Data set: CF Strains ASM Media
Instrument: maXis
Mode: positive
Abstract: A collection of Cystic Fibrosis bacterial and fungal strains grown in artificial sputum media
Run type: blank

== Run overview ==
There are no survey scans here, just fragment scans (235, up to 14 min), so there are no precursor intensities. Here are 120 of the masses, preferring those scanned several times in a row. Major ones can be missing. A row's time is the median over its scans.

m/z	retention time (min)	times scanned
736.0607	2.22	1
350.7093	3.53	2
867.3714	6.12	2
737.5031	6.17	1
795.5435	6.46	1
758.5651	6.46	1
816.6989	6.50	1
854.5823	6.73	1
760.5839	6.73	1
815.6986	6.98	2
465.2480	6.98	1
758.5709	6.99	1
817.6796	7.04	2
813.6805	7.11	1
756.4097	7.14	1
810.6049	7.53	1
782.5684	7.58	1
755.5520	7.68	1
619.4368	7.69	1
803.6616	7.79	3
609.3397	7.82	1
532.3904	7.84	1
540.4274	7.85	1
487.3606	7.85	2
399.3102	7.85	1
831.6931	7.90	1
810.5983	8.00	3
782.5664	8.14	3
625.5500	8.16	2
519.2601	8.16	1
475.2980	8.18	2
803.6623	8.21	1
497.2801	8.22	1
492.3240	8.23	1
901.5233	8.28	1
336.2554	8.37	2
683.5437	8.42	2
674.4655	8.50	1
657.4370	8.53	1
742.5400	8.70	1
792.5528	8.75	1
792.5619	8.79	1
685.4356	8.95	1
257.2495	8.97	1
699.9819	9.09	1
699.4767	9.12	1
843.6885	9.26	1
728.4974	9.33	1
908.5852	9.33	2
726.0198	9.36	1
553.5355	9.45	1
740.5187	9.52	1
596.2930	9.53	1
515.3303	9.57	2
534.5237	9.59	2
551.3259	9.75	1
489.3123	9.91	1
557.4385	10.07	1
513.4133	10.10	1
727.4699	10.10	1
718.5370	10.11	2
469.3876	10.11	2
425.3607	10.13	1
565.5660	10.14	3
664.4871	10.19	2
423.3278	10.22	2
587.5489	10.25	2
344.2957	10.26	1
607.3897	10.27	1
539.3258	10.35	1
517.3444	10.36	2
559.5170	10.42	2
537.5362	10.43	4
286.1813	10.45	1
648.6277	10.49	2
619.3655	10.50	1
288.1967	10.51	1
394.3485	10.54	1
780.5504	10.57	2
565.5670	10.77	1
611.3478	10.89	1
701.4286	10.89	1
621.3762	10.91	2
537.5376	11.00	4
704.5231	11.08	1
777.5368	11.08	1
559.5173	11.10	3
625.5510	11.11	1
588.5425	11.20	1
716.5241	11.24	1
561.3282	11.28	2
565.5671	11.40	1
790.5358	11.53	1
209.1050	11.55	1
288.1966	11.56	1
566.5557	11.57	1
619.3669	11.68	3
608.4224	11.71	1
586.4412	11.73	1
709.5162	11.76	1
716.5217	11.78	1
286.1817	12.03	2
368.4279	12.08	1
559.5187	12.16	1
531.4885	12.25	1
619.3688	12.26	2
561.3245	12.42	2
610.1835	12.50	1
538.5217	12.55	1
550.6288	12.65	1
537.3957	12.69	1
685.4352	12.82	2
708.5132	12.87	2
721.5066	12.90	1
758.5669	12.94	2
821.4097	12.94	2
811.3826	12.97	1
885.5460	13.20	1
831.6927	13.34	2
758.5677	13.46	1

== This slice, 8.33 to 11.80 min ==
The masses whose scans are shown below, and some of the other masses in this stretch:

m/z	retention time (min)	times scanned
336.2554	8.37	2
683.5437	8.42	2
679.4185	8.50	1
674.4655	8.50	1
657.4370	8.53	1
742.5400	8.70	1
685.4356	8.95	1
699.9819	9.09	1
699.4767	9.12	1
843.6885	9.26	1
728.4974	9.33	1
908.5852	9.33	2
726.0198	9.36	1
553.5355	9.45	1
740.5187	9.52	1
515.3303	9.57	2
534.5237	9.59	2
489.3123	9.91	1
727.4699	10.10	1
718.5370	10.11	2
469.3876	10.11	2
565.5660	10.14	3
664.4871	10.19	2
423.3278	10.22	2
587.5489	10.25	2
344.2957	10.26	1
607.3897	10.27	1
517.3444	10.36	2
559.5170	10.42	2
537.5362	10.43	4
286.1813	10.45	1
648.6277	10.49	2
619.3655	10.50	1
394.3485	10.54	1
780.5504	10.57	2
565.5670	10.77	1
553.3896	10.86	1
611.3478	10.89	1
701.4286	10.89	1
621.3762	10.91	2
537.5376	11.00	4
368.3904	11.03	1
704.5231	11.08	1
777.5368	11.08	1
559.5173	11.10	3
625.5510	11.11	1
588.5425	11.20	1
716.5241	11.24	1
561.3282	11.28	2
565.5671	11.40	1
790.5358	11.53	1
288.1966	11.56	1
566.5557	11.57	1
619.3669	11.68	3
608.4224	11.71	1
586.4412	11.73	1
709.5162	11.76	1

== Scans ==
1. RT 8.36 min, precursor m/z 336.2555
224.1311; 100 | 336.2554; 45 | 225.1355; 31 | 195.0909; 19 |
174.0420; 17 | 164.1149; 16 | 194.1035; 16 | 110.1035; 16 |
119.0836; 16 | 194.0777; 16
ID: Ion formula probably C20H34NO3+. Much of the strong signal is not assigned to this ion.

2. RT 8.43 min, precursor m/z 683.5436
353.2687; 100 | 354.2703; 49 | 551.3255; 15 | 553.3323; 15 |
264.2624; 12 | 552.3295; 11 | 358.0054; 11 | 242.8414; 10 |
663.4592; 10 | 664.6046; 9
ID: Composition C38H76NaO8+; not identified further. This scan alone may not settle the call. Much of the strong signal is not assigned to this ion.

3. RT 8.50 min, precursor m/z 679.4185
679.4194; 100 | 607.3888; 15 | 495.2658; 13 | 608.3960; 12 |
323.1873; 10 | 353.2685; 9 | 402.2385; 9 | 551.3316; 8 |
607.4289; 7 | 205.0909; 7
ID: Ion formula probably C39H60NaO8+. This ion alone may not settle the call.

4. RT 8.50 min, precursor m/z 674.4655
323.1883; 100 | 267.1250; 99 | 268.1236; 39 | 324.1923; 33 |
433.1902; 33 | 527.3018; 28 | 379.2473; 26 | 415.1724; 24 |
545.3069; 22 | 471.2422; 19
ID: Ion formula probably C39H64NO8+. This ion alone may not settle the call.
Peak assignments:
  379.2473 C22H35O5+
  545.3069 C31H45O8+

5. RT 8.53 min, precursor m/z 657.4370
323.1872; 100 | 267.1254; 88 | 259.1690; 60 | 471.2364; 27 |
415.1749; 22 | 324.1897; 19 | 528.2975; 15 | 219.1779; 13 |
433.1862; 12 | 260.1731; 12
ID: Ion formula probably C39H61O8+. This scan alone may not settle the call.
Peak assignments:
  259.1690 C17H23O2+
  323.1872 C18H27O5+
  415.1749 C23H27O7+
  433.1862 C23H29O8+
  471.2364 C27H35O7+
Structure candidates for C39H60O8 [M+H]+, most likely first:
  CC(C)(C)c1cc(CCC(=O)OCC(CO)(CO)COC(=O)CCc2cc(C(C)(C)C)c(O)c(C(C)(C)C)c2)cc(C(C)(C)C)c1O (24%)
  CC(C)(C)c1cc(CCC(=O)OCC(C)(COC(=O)CCc2cc(C(C)(C)C)c(O)c(C(C)(C)C)c2)C(O)O)cc(C(C)(C)C)c1O (8%)
  other (68%)

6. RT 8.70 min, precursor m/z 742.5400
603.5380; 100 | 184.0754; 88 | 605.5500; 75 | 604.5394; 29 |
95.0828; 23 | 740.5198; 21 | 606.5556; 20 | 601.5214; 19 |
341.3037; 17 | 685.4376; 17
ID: Ion formula probably C41H77NO8P+. Likely class: Glycerophospholipids.
Peak assignments:
  184.0754 C12H10NO+
  341.3037 C21H41O3+
  601.5214 C39H69O4+
  603.5380 C39H71O4+
  605.5500 C39H73O4+

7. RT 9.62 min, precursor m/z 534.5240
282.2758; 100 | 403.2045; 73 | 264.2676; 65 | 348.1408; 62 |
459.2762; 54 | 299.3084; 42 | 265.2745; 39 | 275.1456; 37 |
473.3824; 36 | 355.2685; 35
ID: Level 3: Cer 18:1;O2/17:0 | C35H69NO3 | [M+H-H2O]+.
Peak assignments:
  264.2676 C18H34N+

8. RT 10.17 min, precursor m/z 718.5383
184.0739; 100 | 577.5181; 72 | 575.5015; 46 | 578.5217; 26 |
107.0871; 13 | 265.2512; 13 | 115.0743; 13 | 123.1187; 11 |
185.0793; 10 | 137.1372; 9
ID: Composition C39H77NO8P+; not identified further.
Peak assignments:
  115.0743 C6H11O2+
  184.0739 C5H15NO4P+
  265.2512 C18H33O+
  575.5015 C37H67O4+
  577.5181 C37H69O4+

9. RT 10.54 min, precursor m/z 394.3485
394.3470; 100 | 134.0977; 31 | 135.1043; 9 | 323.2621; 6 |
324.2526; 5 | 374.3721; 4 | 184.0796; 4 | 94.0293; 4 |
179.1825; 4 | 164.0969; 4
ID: [M+H]+ of C28H43N; a weak lead is DODPA, CC(C)(C)CC(C)(C)c1ccc(Nc2ccc(C(C)(C)CC(C)(C)C)cc2)cc1 or something close to it.

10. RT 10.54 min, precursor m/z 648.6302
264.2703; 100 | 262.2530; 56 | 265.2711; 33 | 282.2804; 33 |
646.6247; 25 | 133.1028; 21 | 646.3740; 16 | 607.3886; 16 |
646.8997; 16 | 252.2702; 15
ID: Level 3: Cer 42:2;O2 | C42H81NO3 | [M+H]+.
Peak assignments:
  252.2702 C17H34N+
  262.2530 C18H32N+
  264.2703 C18H34N+
  282.2804 C18H36NO+

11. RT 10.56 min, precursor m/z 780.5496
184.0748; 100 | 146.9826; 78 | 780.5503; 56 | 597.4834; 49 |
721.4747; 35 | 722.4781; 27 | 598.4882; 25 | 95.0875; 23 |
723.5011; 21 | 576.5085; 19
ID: Ion C44H79NO8P+, likely [M+H]+ of C44H78NO8P; structure open. Likely class: Glycerophospholipids.
Peak assignments:
  576.5085 C33H71NO4P+
  721.4747 C41H70O8P+
  722.4781 C40H69NO8P+
  723.5011 C41H72O8P+
  780.5503 C44H79NO8P+ (precursor)

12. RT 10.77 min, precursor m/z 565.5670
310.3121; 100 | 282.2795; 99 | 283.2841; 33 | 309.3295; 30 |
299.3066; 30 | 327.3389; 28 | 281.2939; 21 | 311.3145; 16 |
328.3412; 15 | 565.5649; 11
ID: Ion C36H73N2O2+, likely [M+H]+ of C36H72N2O2; structure open.
Peak assignments:
  281.2939 C18H37N2+
  282.2795 C18H36NO+
  299.3066 C18H39N2O+
  310.3121 C20H40NO+
  327.3389 C20H43N2O+
  565.5649 C36H73N2O2+ (precursor)
Structure candidates for C36H72N2O2 [M+H]+, most likely first:
  N-[2-(hexadecanoylamino)ethyl]octadecanamide, CCCCCCCCCCCCCCCCCC(=O)NCCNC(=O)CCCCCCCCCCCCCCC (20%)
  N-[4-(hexadecanoylamino)butyl]hexadecanamide, CCCCCCCCCCCCCCCC(=O)NCCCCNC(=O)CCCCCCCCCCCCCCC (13%)
  other (67%)

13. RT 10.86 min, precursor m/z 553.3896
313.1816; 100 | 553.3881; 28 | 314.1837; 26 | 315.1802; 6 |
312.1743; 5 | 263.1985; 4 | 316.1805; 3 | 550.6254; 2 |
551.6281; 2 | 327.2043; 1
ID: Ion C30H58NaO5S+, likely [M+Na]+ of C30H58O5S; structure open.
Structure candidates for C30H58O5S [M+Na]+, most likely first:
  Didodecyl 3,3'-sulphinylbispropionate, CCCCCCCCCCCCOC(=O)CC[S+]([O-])CCC(=O)OCCCCCCCCCCCC (37%)
  other (63%)

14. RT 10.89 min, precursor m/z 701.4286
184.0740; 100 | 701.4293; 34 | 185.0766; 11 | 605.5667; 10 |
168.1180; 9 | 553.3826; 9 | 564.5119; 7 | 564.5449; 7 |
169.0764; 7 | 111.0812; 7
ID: By mass alone: 111.0812 C7H11O+.

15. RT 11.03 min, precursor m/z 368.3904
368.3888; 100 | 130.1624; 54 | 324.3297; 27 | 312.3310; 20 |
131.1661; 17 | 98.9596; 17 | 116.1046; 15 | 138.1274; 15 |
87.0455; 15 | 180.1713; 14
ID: Ion formula probably C24H50NO+. This scan alone may not settle the call.

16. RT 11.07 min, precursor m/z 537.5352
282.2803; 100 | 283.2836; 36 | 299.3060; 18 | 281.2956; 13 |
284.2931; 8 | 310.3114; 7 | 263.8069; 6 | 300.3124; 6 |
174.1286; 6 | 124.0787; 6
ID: Ion formula probably C34H69N2O2+.
Peak assignments:
  174.1286 C12H16N+
  281.2956 C18H37N2+
  282.2803 C18H36NO+
  284.2931 C18H38NO+
  299.3060 C18H39N2O+
  310.3114 C20H40NO+
Structure candidates for C34H68N2O2 [M+H]+, most likely first:
  N-[2-(hexadecanoylamino)ethyl]hexadecanamide, CCCCCCCCCCCCCCCC(=O)NCCNC(=O)CCCCCCCCCCCCCCC (29%)
  other (71%)

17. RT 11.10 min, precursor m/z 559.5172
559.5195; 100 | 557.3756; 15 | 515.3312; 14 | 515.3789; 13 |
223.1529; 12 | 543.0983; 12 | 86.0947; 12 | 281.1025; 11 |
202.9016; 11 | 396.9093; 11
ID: Composition C34H68N2NaO2+; not identified further. This ion alone may not settle the call.

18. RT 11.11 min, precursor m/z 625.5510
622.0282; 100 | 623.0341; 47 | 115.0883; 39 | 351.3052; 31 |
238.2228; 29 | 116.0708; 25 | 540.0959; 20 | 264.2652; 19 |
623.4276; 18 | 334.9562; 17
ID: By mass alone: 116.0708 C5H10NO2+.

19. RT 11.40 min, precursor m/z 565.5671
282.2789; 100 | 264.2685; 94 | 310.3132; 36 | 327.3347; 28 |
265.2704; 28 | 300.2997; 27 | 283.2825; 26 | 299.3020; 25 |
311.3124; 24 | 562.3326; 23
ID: Ion formula probably C36H73N2O2+.

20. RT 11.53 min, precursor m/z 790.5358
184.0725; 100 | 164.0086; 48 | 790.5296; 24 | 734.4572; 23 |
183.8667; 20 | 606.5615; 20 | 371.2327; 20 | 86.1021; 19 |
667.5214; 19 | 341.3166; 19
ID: Ion formula probably C45H77NO8P+. This scan alone may not settle the call.

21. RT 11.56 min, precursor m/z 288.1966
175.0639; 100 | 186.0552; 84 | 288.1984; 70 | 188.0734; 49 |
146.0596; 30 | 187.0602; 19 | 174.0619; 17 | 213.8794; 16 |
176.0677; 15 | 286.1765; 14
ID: Composition C18H26NO2+; not identified further. Much of the strong signal is not assigned to this ion.

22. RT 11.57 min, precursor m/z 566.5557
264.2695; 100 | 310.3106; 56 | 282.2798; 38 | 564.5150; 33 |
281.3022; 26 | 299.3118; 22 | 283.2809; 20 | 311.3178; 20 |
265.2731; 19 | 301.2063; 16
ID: Composition C36H72NO3+; not identified further. This scan alone may not settle the call.

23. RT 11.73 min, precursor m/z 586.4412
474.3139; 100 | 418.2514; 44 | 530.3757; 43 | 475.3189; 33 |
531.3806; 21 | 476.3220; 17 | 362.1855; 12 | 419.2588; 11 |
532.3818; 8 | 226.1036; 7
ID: Ion formula probably C38H56N3O2+. This scan alone may not settle the call.
Peak assignments:
  362.1855 C22H24N3O2+
  418.2514 C26H32N3O2+
  474.3139 C30H40N3O2+
  530.3757 C34H48N3O2+

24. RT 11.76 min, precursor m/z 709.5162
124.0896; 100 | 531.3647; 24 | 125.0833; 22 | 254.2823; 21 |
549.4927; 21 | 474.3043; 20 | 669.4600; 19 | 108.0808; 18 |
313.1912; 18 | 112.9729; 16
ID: By mass alone: 108.0808 C7H10N+.

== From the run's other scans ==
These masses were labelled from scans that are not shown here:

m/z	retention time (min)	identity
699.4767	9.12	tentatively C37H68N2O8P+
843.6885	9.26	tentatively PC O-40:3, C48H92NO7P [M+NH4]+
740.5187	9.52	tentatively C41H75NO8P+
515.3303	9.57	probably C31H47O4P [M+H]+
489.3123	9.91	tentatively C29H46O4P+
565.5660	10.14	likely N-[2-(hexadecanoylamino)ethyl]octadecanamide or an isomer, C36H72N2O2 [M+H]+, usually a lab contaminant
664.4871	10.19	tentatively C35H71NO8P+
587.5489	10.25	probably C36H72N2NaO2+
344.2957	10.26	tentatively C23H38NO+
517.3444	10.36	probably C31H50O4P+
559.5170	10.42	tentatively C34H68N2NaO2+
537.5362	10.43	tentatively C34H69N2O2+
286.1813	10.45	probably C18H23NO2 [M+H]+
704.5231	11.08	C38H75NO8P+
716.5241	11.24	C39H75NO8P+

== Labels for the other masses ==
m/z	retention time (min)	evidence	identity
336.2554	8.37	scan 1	tentatively C20H34NO3+ (the spectrum may be mixed)
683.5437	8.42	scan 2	probably C38H76NaO8+ (the spectrum may be mixed)
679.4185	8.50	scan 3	tentatively C39H60NaO8+
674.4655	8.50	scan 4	tentatively C39H64NO8+
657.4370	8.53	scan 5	tentatively C39H61O8+
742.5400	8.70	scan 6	tentatively C41H77NO8P+
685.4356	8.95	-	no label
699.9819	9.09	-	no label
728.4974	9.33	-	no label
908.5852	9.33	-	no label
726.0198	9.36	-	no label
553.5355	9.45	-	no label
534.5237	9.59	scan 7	Cer 18:1;O2/17:0, C35H69NO3 [M+H-H2O]+
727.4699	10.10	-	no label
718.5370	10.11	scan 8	C39H77NO8P+
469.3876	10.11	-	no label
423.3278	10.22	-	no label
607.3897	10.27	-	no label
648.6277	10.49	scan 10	Cer 42:2;O2, C42H81NO3 [M+H]+
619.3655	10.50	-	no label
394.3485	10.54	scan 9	tentatively DODPA or an isomer, C28H43N [M+H]+, usually a lab contaminant
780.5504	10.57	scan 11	probably C44H78NO8P [M+H]+
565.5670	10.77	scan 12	probably C36H72N2O2 [M+H]+
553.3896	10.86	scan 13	probably C30H58O5S [M+Na]+
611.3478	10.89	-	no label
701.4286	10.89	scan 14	no label
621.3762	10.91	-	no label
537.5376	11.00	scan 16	tentatively C34H69N2O2+
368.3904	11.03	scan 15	tentatively C24H50NO+
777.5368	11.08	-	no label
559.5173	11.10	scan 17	probably C34H68N2NaO2+
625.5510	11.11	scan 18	no label
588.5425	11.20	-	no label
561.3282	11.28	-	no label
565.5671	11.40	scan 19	tentatively C36H73N2O2+
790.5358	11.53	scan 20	tentatively C45H77NO8P+
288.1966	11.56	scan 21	probably C18H26NO2+ (the spectrum may be mixed)
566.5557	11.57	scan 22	probably C36H72NO3+
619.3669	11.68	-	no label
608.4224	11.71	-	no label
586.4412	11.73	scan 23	tentatively C38H56N3O2+
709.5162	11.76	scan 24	no label